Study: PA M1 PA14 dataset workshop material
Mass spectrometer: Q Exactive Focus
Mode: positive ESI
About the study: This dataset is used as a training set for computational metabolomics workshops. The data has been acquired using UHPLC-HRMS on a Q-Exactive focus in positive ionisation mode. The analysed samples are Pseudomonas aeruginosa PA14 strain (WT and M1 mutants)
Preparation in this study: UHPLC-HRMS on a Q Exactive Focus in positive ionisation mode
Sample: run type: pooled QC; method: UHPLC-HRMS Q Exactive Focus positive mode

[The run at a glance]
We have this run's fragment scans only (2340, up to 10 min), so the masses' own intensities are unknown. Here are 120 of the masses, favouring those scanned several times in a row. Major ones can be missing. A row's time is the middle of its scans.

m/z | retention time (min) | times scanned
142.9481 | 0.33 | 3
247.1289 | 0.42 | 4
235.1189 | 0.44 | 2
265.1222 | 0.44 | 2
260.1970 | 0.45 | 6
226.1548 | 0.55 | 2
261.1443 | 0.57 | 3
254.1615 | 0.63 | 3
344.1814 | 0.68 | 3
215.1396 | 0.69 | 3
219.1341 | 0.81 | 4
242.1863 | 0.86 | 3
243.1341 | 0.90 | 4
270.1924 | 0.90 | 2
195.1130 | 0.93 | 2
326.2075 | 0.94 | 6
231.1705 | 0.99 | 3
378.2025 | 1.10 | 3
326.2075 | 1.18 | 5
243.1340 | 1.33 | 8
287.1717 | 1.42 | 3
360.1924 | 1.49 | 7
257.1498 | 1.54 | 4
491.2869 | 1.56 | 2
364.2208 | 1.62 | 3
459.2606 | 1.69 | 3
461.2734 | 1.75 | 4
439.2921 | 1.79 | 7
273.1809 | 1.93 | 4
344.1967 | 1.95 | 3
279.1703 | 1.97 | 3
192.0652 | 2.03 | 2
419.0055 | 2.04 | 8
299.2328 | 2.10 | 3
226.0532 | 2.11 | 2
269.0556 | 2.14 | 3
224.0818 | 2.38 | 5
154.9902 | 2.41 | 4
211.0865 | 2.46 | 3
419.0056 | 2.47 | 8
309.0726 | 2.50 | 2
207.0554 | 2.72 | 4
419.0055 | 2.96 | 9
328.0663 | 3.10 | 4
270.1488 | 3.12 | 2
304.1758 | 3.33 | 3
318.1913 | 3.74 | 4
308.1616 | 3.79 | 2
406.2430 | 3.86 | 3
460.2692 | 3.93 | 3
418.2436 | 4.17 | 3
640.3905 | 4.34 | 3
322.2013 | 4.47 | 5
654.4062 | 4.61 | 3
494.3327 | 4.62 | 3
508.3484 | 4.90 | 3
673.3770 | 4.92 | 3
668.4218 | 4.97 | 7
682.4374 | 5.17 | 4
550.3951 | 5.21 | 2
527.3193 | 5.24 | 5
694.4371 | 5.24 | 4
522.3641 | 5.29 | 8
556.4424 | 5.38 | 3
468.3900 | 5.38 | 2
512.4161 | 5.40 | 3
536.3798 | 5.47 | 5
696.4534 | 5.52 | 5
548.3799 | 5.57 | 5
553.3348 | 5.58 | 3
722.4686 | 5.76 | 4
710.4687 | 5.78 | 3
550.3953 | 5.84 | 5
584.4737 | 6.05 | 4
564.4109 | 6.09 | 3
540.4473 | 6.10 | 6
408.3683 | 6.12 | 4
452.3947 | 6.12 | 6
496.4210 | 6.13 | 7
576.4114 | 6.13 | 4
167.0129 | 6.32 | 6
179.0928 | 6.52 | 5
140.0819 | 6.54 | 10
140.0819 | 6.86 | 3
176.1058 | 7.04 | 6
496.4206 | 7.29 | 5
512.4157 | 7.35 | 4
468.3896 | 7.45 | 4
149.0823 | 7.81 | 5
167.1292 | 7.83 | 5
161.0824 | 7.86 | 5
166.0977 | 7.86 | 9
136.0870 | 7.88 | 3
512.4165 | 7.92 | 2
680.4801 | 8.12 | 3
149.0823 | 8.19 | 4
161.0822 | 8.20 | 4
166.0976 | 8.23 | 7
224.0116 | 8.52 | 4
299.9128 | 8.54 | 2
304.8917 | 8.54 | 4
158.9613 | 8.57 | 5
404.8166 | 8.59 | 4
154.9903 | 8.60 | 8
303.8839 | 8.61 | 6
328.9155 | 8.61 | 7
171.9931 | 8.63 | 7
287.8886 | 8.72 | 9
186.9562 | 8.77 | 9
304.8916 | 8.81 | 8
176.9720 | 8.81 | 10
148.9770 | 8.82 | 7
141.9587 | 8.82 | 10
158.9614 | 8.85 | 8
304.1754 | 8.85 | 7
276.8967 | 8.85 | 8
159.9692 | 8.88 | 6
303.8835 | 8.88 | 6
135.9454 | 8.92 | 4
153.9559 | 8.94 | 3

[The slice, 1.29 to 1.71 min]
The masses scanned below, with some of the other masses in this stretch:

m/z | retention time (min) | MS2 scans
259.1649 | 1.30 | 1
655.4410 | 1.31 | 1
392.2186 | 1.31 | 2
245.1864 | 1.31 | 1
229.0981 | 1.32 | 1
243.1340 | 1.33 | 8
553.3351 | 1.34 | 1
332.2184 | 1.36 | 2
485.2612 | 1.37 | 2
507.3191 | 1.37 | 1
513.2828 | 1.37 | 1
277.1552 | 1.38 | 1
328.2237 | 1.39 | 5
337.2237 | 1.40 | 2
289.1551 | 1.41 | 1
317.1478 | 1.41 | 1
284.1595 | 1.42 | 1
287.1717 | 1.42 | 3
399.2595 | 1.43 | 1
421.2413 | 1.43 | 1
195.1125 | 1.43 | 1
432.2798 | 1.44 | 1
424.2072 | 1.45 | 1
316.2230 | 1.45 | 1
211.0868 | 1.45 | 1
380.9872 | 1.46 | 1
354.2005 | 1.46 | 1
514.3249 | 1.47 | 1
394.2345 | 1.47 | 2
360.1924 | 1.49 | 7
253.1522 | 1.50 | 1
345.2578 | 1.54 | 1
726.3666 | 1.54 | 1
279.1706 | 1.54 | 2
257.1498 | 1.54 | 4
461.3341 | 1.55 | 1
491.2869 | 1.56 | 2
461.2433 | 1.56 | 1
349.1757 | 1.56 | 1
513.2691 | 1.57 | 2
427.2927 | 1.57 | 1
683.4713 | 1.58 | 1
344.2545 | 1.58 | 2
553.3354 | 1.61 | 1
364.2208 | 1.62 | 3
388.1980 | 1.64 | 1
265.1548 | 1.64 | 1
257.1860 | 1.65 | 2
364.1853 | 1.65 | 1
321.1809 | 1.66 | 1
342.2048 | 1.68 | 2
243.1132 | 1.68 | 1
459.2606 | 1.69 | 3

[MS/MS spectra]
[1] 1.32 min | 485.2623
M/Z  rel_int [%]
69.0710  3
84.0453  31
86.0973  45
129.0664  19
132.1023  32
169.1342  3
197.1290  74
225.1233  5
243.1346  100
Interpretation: Tentative composition C22H37N4O8+. (p = 0.90).
Peak formulas, by exact mass:
  84.0453 C4H6NO+
  86.0973 C5H12N+
  129.0664 C5H9N2O2+
  132.1023 C6H14NO2+
  197.1290 C10H17N2O2+
  225.1233 C11H17N2O3+
  243.1346 C11H19N2O4+

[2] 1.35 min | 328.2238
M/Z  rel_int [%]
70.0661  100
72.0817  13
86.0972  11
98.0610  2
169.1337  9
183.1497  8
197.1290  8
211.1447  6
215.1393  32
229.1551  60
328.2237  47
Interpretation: Tentatively Diprotin B, CC(C)CC(NC(=O)C1CCCN1C(=O)C(N)C(C)C)C(=O)O or a related isomer (C16H29N3O4, [M+H]+). (p = 0.52). Class: Carboxylic acids and derivatives.
Structure candidates for C16H29N3O4 [M+H]+, most likely first:
  0.30 Diprotin B, CC(C)CC(NC(=O)C1CCCN1C(=O)C(N)C(C)C)C(=O)O
  0.11 CCC(C)C(NC(=O)C1CCCN1C(=O)C(N)C(C)C)C(=O)O
  0.59 other
Peak formulas, by exact mass:
  70.0661 C4H8N+
  72.0817 C4H10N+
  86.0972 C5H12N+
  169.1337 C9H17N2O+ (loss of C7H13NO3)
  183.1497 C10H19N2O+ (loss of C6H11NO3)
  197.1290 C10H17N2O2+ (loss of C6H13NO2)
  211.1447 C11H19N2O2+ (loss of C5H11NO2)
  215.1393 C10H19N2O3+ (loss of C6H11NO)
  229.1551 C11H21N2O3+ (loss of C5H9NO)
  328.2237 C16H30N3O4+ (precursor)

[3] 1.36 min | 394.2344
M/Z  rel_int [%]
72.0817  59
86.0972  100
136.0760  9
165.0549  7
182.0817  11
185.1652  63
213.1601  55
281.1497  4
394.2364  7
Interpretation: Tentatively Leu-Val-Tyr, CC(C)CC(N)C(=O)NC(C(=O)NC(Cc1ccc(O)cc1)C(=O)O)C(C)C or a related isomer (C20H31N3O5, [M+H]+). (p = 0.52). Class: Polypeptides.
Structure candidates for C20H31N3O5 [M+H]+, most likely first:
  0.41 Leu-Val-Tyr, CC(C)CC(N)C(=O)NC(C(=O)NC(Cc1ccc(O)cc1)C(=O)O)C(C)C
  0.12 Ile-Val-Tyr, CCC(C)C(N)C(=O)NC(C(=O)NC(Cc1ccc(O)cc1)C(=O)O)C(C)C
  0.47 other
Peak formulas, by exact mass:
  72.0817 C4H10N+
  86.0972 C5H12N+
  136.0760 C8H10NO+
  165.0549 C9H9O3+
  182.0817 C9H12NO3+
  185.1652 C10H21N2O+
  213.1601 C11H21N2O2+ (loss of C9H11NO3)
  394.2364 C20H32N3O5+ (precursor)

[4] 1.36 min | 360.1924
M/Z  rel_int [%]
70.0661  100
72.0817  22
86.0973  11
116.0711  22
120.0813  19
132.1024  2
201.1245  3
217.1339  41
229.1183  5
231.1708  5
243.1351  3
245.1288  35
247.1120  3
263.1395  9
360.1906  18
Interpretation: Likely Pro-Phe-Pro, O=C(NC(Cc1ccccc1)C(=O)N1CCCC1C(=O)O)C1CCCN1 or a close isomer (C19H25N3O4, [M+H]+). (p = 0.75). Class: Polypeptides.
Peak formulas, by exact mass:
  70.0661 C4H8N+
  72.0817 C4H10N+
  86.0973 C5H12N+
  116.0711 C5H10NO2+
  120.0813 C8H10N+
  217.1339 C13H17N2O+ (loss of C6H9NO3)
  229.1183 C10H17N2O4+ (loss of C9H9N)
  245.1288 C14H17N2O2+ (loss of C5H9NO2)
  263.1395 C14H19N2O3+ (loss of C5H7NO)
  360.1906 C19H26N3O4+ (precursor)

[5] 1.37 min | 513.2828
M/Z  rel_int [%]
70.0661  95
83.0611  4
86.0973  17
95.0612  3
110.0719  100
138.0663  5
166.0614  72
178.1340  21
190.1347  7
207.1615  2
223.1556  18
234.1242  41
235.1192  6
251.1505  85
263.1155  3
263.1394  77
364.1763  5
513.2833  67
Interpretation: Tentatively Angiotensin I/II (5-8), CCC(C)C(N)C(=O)NC(Cc1cnc[nH]1)C(=O)N1CCCC1C(=O)NC(Cc1ccccc1)C(=O)O or a related isomer (C26H36N6O5, [M+H]+). (p = 0.54). Class: Polypeptides.
Peak formulas, by exact mass:
  70.0661 C4H8N+
  86.0973 C5H12N+
  110.0719 C5H8N3+
  138.0663 C6H8N3O+
  166.0614 C7H8N3O2+
  178.1340 C10H16N3+
  190.1347 C11H16N3+
  223.1556 C11H19N4O+
  234.1242 C12H16N3O2+
  235.1192 C11H15N4O2+
  251.1505 C12H19N4O2+
  263.1394 C14H19N2O3+
  364.1763 C20H22N5O2+ (loss of C6H15NO3)
  513.2833 C26H37N6O5+ (precursor)

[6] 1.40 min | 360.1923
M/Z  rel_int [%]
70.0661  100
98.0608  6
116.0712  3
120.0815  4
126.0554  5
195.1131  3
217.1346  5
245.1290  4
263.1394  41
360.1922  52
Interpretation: Likely Pro-Pro-Phe, O=C(O)C(Cc1ccccc1)NC(=O)C1CCCN1C(=O)C1CCCN1 or a close isomer (C19H25N3O4, [M+H]+). (p = 0.73). Class: Polypeptides.
Peak formulas, by exact mass:
  70.0661 C4H8N+
  98.0608 C5H8NO+
  126.0554 C6H8NO2+
  217.1346 C13H17N2O+ (loss of C6H9NO3)
  245.1290 C14H17N2O2+ (loss of C5H9NO2)
  263.1394 C14H19N2O3+ (loss of C5H7NO)
  360.1922 C19H26N3O4+ (precursor)

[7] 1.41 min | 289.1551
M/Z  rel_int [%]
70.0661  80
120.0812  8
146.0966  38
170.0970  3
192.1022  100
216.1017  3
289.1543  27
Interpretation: Likely formula C16H20N2O3 ([M+H]+, ion C16H21N2O3+). (p = 0.74). Class: Carboxylic acids and derivatives. A better scan would help confirm this.
Peak formulas, by exact mass:
  70.0661 C4H8N+
  120.0812 C8H10N+ (loss of C8H11NO3)
  146.0966 C10H12N+ (loss of C6H9NO3)
  192.1022 C11H14NO2+ (loss of C5H7NO)
  289.1543 C16H21N2O3+ (precursor)

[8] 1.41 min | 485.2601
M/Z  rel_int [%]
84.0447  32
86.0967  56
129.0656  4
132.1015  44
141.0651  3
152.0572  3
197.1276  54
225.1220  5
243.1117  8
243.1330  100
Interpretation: Tentative composition C22H37N4O8+.

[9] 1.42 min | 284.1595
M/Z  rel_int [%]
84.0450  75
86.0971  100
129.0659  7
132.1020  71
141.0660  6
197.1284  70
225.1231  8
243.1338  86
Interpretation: Small ions: 141.0660 C6H9N2O2+, 132.1020 C6H14NO2+, 129.0659 C5H9N2O2+, 86.0971 C5H12N+, 84.0450 C4H6NO+. Commonly read as 86.0971 (leucine or isoleucine immonium), 84.0450 (glutamate or glutamine fragment), though other structures fit.

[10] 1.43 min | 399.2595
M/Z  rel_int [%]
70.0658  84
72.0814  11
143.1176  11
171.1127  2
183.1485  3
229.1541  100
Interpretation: Tentatively CCC(C)C(NC(=O)C1CCCN1C(=O)C(NC(=O)C(C)N)C(C)C)C(=O)O or a related isomer (C19H34N4O5, [M+H]+). (p = 0.52).
Structure candidates for C19H34N4O5 [M+H]+, most likely first:
  0.36 CCC(C)C(NC(=O)C1CCCN1C(=O)C(NC(=O)C(C)N)C(C)C)C(=O)O
  0.03 CC(C)CC(NC(=O)C1CCCN1C(=O)C(NC(=O)C(C)N)C(C)C)C(=O)O (in silico)
  0.61 other
Peak formulas, by exact mass:
  70.0658 C4H8N+
  72.0814 C4H10N+
  143.1176 C7H15N2O+
  229.1541 C11H21N2O3+ (loss of C8H14N2O2)

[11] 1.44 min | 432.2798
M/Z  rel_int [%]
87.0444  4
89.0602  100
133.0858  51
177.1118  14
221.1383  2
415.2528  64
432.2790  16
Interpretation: Likely Nonaethylene glycol, OCCOCCOCCOCCOCCOCCOCCOCCOCCO (C18H38O10, [M+NH4]+). (p = 0.88).
Structure candidates for C18H38O10 [M+NH4]+, most likely first:
  0.88 Nonaethylene glycol, OCCOCCOCCOCCOCCOCCOCCOCCOCCO
  0.12 other
Peak formulas, by exact mass:
  87.0444 C4H7O2+
  89.0602 C4H9O2+ (piece *CCOCCO)
  133.0858 C6H13O3+ (piece *CCOCCOCCO)
  177.1118 C8H17O4+ (piece *CCOCCOCCOCCO)
  432.2790 C18H42NO10+ (precursor)

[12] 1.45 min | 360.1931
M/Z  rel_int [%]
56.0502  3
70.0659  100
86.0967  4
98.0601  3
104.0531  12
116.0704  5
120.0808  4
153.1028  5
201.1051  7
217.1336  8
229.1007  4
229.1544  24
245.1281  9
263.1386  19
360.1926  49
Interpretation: Tentatively Pro-Pro-Phe, O=C(O)C(Cc1ccccc1)NC(=O)C1CCCN1C(=O)C1CCCN1 or a related isomer (C19H25N3O4, [M+H]+). (p = 0.66). Class: Polypeptides. A better scan would help confirm this.
Peak formulas, by exact mass:
  70.0659 C4H8N+
  86.0967 C5H12N+
  116.0704 C5H10NO2+
  120.0808 C8H10N+
  153.1028 C8H13N2O+
  217.1336 C13H17N2O+ (loss of C6H9NO3)
  229.1007 C18H13+
  229.1544 C11H21N2O3+ (loss of C8H5NO)
  245.1281 C14H17N2O2+ (loss of C5H9NO2)
  263.1386 C14H19N2O3+ (loss of C5H7NO)
  360.1926 C19H26N3O4+ (precursor)

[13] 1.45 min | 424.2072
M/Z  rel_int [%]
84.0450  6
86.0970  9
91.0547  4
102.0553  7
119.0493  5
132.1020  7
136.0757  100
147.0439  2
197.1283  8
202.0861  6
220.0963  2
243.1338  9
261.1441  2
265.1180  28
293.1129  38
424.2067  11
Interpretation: Tentatively Tyr-Glu-Ile, CCC(C)C(NC(=O)C(CCC(=O)O)NC(=O)C(N)Cc1ccc(O)cc1)C(=O)O or a related isomer (C20H29N3O7, [M+H]+). (p = 0.52).
Structure candidates for C20H29N3O7 [M+H]+, most likely first:
  0.06 Tyr-Glu-Ile, CCC(C)C(NC(=O)C(CCC(=O)O)NC(=O)C(N)Cc1ccc(O)cc1)C(=O)O
  0.05 Tyr-Glu-Leu, CC(C)CC(NC(=O)C(CCC(=O)O)NC(=O)C(N)Cc1ccc(O)cc1)C(=O)O
  0.89 other
Peak formulas, by exact mass:
  84.0450 C4H6NO+
  86.0970 C5H12N+
  102.0553 C4H8NO2+
  119.0493 C8H7O+
  132.1020 C6H14NO2+
  136.0757 C8H10NO+
  197.1283 C10H17N2O2+
  202.0861 C12H12NO2+
  243.1338 C11H19N2O4+ (loss of C9H11NO3)
  265.1180 C13H17N2O4+ (loss of C7H13NO3)
  293.1129 C14H17N2O5+ (loss of C6H13NO2)
  424.2067 C20H30N3O7+ (precursor)

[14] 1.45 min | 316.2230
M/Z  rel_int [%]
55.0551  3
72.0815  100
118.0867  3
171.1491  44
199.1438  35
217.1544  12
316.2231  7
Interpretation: Likely CC(C)C(N)C(=O)NC(C(=O)NC(C(=O)O)C(C)C)C(C)C or a close isomer (C15H29N3O4, [M+H]+). (p = 0.76). Class: Polypeptides.
Peak formulas, by exact mass:
  72.0815 C4H10N+
  171.1491 C9H19N2O+ (loss of C6H11NO3)
  199.1438 C10H19N2O2+ (loss of C5H11NO2)
  217.1544 C10H21N2O3+ (loss of C5H9NO)
  316.2231 C15H30N3O4+ (precursor)

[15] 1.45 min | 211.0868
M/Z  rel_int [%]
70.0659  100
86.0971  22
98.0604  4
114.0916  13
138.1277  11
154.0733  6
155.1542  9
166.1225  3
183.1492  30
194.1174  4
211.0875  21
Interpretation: Composition C13H11N2O+; not identified further. A better scan would help confirm this.

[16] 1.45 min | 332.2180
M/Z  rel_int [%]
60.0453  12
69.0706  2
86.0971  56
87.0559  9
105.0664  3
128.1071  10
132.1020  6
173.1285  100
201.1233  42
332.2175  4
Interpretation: Likely formula C15H29N3O5 ([M+H]+, ion C15H30N3O5+). (p = 1.00). Class: Carboxylic acids and derivatives.
Structure candidates for C15H29N3O5 [M+H]+, most likely first:
  0.16 Ser-Ile-Ile, CCC(C)C(NC(=O)C(NC(=O)C(N)CO)C(C)CC)C(=O)O
  0.10 Ser-Ile-Leu, CCC(C)C(NC(=O)C(N)CO)C(=O)NC(CC(C)C)C(=O)O
  0.04 Ser-Leu-Leu, CC(C)CC(NC(=O)C(CC(C)C)NC(=O)C(N)CO)C(=O)O
  0.04 Ser-Leu-Ile, CCC(C)C(NC(=O)C(CC(C)C)NC(=O)C(N)CO)C(=O)O
  0.66 other
Peak formulas, by exact mass:
  60.0453 C2H6NO+
  86.0971 C5H12N+
  87.0559 C3H7N2O+
  128.1071 C7H14NO+
  132.1020 C6H14NO2+
  173.1285 C8H17N2O2+ (loss of C7H13NO3)
  201.1233 C9H17N2O3+ (loss of C6H13NO2)
  332.2175 C15H30N3O5+ (precursor)

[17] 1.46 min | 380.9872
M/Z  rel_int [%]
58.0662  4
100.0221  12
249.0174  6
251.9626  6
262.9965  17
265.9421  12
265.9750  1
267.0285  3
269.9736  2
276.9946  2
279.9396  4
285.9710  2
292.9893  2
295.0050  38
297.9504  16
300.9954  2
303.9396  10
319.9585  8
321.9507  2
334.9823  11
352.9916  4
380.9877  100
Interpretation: Neutral losses: CH2O2 to 334.9823. Candidate ion formulas, none certain: C10H9N2O12S+ 0.59. If right, neutral C10H8N2O12S, [M+H]+. If C10H9N2O12S+: assigned product ions: 352.9916 C9H9N2O11S+, 334.9823 C9H7N2O10S+, 300.9954 C9H5N2O10+, 297.9504 C6H4NO11S+, 295.0050 C7H7N2O11+, 292.9893 C7H5N2O11+, 276.9946 C7H5N2O10+, 269.9736 C5H4NO12+, 262.9965 C7H7N2O7S+, 249.0174 C7H9N2O6S+, 100.0221 C4H6NS+.

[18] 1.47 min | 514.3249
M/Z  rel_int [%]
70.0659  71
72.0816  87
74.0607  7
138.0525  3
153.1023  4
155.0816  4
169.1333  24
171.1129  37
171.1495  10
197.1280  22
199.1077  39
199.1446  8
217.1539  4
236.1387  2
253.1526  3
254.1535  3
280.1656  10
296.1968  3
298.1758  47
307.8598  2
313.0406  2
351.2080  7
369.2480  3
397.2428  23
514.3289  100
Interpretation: Small ions: 171.1495 C9H19N2O+, 171.1129 C8H15N2O2+, 153.1023 C8H13N2O+, 74.0607 C3H8NO+.

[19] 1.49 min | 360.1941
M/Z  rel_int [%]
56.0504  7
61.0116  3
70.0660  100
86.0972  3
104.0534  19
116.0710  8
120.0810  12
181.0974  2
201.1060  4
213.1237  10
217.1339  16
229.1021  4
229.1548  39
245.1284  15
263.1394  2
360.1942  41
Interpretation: Likely formula C16H29N3O4S ([M+H]+, ion C16H30N3O4S+). (p = 0.89).
Structure candidates for C16H29N3O4S [M+H]+, most likely first:
  0.20 Met-Pro-Leu, CSCCC(N)C(=O)N1CCCC1C(=O)NC(CC(C)C)C(=O)O
  0.17 Met-Pro-Ile, CCC(C)C(NC(=O)C1CCCN1C(=O)C(N)CCSC)C(=O)O
  0.63 other
Peak formulas, by exact mass:
  56.0504 C3H6N+
  70.0660 C4H8N+
  104.0534 C4H10NS+
  116.0710 C5H10NO2+
  120.0810 C8H10N+
  213.1237 C10H17N2O3+ (loss of C6H13NOS)
  217.1339 C13H17N2O+
  229.1548 C11H21N2O3+ (loss of C5H9NOS)
  245.1284 C14H17N2O2+
  360.1942 C16H30N3O4S+ (precursor)

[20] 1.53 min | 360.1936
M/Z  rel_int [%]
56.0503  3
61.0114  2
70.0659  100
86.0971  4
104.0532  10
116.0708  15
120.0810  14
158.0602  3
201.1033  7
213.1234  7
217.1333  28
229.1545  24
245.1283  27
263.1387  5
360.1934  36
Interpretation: Tentative composition C16H30N3O4S+. May be an in-source fragment. (p = 0.78).
Peak formulas, by exact mass:
  70.0659 C4H8N+
  86.0971 C5H12N+
  104.0532 C4H10NS+
  116.0708 C5H10NO2+
  120.0810 C8H10N+
  213.1234 C10H17N2O3+ (loss of C6H13NOS)
  217.1333 C13H17N2O+
  229.1545 C11H21N2O3+ (loss of C5H9NOS)
  245.1283 C14H17N2O2+
  263.1387 C14H19N2O3+
  360.1934 C16H30N3O4S+ (precursor)

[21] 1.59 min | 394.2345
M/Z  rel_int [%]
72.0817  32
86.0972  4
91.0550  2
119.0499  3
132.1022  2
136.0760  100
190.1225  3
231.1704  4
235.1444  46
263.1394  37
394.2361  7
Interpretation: Tentatively Tyr-Val-Leu, CC(C)CC(NC(=O)C(NC(=O)C(N)Cc1ccc(O)cc1)C(C)C)C(=O)O or a related isomer (C20H31N3O5, [M+H]+). (p = 0.52).
Structure candidates for C20H31N3O5 [M+H]+, most likely first:
  0.25 Tyr-Val-Leu, CC(C)CC(NC(=O)C(NC(=O)C(N)Cc1ccc(O)cc1)C(C)C)C(=O)O
  0.07 Tyr-Val-Ile, CCC(C)C(NC(=O)C(NC(=O)C(N)Cc1ccc(O)cc1)C(C)C)C(=O)O
  0.68 other
Peak formulas, by exact mass:
  72.0817 C4H10N+
  136.0760 C8H10NO+
  235.1444 C13H19N2O2+ (loss of C7H13NO3)
  263.1394 C14H19N2O3+ (loss of C6H13NO2)
  394.2361 C20H32N3O5+ (precursor)

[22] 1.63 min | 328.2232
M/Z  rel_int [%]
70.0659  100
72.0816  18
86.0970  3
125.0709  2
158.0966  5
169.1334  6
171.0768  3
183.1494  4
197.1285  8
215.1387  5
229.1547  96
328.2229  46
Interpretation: Tentatively Diprotin B, CC(C)CC(NC(=O)C1CCCN1C(=O)C(N)C(C)C)C(=O)O or a related isomer (C16H29N3O4, [M+H]+). (p = 0.52). Class: Carboxylic acids and derivatives.
Structure candidates for C16H29N3O4 [M+H]+, most likely first:
  0.30 Diprotin B, CC(C)CC(NC(=O)C1CCCN1C(=O)C(N)C(C)C)C(=O)O
  0.11 CCC(C)C(NC(=O)C1CCCN1C(=O)C(N)C(C)C)C(=O)O
  0.59 other
Peak formulas, by exact mass:
  70.0659 C4H8N+
  72.0816 C4H10N+
  158.0966 C11H12N+
  169.1334 C9H17N2O+ (loss of C7H13NO3)
  197.1285 C10H17N2O2+ (loss of C6H13NO2)
  215.1387 C10H19N2O3+ (loss of C6H11NO)
  229.1547 C11H21N2O3+ (loss of C5H9NO)
  328.2229 C16H30N3O4+ (precursor)

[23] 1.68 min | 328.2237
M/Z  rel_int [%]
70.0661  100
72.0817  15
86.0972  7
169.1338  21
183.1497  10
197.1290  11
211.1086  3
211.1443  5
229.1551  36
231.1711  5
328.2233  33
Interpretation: Tentatively Diprotin B, CC(C)CC(NC(=O)C1CCCN1C(=O)C(N)C(C)C)C(=O)O or a related isomer (C16H29N3O4, [M+H]+). (p = 0.52). Class: Carboxylic acids and derivatives.
Structure candidates for C16H29N3O4 [M+H]+, most likely first:
  0.30 Diprotin B, CC(C)CC(NC(=O)C1CCCN1C(=O)C(N)C(C)C)C(=O)O
  0.11 CCC(C)C(NC(=O)C1CCCN1C(=O)C(N)C(C)C)C(=O)O
  0.59 other
Peak formulas, by exact mass:
  70.0661 C4H8N+
  72.0817 C4H10N+
  86.0972 C5H12N+
  169.1338 C9H17N2O+ (loss of C7H13NO3)
  183.1497 C10H19N2O+ (loss of C6H11NO3)
  197.1290 C10H17N2O2+ (loss of C6H13NO2)
  211.1443 C11H19N2O2+ (loss of C5H11NO2)
  229.1551 C11H21N2O3+ (loss of C5H9NO)
  231.1711 C11H23N2O3+ (loss of C5H7NO)
  328.2233 C16H30N3O4+ (precursor)

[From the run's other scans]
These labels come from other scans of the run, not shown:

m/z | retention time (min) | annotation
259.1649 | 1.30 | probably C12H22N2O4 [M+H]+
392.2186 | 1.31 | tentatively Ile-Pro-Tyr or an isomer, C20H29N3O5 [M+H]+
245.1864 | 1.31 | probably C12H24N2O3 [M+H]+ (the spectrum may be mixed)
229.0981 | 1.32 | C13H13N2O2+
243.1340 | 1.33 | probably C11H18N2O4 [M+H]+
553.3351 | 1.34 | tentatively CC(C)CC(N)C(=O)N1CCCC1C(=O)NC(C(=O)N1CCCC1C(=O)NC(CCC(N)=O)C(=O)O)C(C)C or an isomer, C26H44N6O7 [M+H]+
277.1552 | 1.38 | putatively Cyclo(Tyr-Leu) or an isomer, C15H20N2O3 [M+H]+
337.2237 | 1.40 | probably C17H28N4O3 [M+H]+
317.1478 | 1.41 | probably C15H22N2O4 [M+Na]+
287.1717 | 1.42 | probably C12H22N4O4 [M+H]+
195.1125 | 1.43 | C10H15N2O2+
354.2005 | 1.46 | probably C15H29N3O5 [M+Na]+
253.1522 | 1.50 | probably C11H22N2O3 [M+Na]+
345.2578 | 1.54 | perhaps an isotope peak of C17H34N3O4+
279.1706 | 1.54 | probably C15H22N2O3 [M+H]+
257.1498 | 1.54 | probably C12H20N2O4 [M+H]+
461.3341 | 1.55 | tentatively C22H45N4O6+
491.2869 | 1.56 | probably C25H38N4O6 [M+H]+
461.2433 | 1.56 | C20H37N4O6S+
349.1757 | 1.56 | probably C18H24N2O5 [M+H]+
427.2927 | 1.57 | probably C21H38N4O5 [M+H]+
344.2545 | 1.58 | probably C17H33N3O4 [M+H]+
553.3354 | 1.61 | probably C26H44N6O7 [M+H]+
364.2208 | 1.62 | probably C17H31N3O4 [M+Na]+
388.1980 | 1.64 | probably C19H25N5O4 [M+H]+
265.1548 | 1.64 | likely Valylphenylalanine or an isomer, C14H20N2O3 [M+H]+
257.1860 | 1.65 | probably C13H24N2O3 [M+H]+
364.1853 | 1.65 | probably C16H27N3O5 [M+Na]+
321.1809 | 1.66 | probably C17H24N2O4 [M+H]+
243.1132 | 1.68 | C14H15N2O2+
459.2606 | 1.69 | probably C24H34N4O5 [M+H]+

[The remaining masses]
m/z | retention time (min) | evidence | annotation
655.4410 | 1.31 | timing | probably [2M+H]+ of the molecule that gives 328.2237 (tentatively Diprotin B or an isomer)
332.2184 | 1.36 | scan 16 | probably C15H29N3O5 [M+H]+
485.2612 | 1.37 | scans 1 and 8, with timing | probably [2M+H]+ of the molecule that gives 243.1340 (C11H18N2O4)
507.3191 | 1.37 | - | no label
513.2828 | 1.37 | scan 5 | tentatively Angiotensin I/II (5-8) or an isomer, C26H36N6O5 [M+H]+
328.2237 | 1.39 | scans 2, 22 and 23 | tentatively Diprotin B or an isomer, C16H29N3O4 [M+H]+
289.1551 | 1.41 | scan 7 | probably C16H20N2O3 [M+H]+
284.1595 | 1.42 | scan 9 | no label
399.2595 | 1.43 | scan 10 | tentatively CCC(C)C(NC(=O)C1CCCN1C(=O)C(NC(=O)C(C)N)C(C)C)C(=O)O or an isomer, C19H34N4O5 [M+H]+
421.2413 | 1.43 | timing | probably [M+Na]+ of the molecule that gives 399.2595 (C19H34N4O5)
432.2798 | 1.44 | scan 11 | likely Nonaethylene glycol, C18H38O10 [M+NH4]+, usually a lab contaminant
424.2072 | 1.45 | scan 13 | tentatively Tyr-Glu-Ile or an isomer, C20H29N3O7 [M+H]+
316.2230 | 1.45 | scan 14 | likely CC(C)C(N)C(=O)NC(C(=O)NC(C(=O)O)C(C)C)C(C)C or an isomer, C15H29N3O4 [M+H]+
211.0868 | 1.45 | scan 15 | probably C13H11N2O+
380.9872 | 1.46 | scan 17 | no label
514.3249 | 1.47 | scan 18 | no label
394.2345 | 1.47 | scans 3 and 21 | tentatively Leu-Val-Tyr or an isomer, C20H31N3O5 [M+H]+
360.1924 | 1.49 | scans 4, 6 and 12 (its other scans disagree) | likely Pro-Phe-Pro or an isomer, C19H25N3O4 [M+H]+
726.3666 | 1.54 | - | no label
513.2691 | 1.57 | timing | probably [M+Na]+ of the molecule that gives 491.2869 (C25H38N4O6)
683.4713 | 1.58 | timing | probably [2M+H]+ of the molecule that gives 364.2208 (C17H31N3O4)
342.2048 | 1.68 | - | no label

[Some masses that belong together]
- At 1.33 min, 2 masses probably come from one molecule, C11H18N2O4: 243.1340 [M+H]+ and 485.2612 [2M+H]+.
- At 1.39 min, 2 masses probably come from one molecule, tentatively Diprotin B or an isomer (C16H29N3O4): 328.2237 [M+H]+ and 655.4410 [2M+H]+.
- At 1.43 min, 2 masses probably come from one molecule, tentatively CCC(C)C(NC(=O)C1CCCN1C(=O)C(NC(=O)C(C)N)C(C)C)C(=O)O or an isomer (C19H34N4O5): 399.2595 [M+H]+ and 421.2413 [M+Na]+.
- At 1.56 min, 2 masses probably come from one molecule, C25H38N4O6: 491.2869 [M+H]+ and 513.2691 [M+Na]+.
- At 1.62 min, 2 masses probably come from one molecule, C17H31N3O4: 364.2208 [M+Na]+ and 683.4713 [2M+H]+.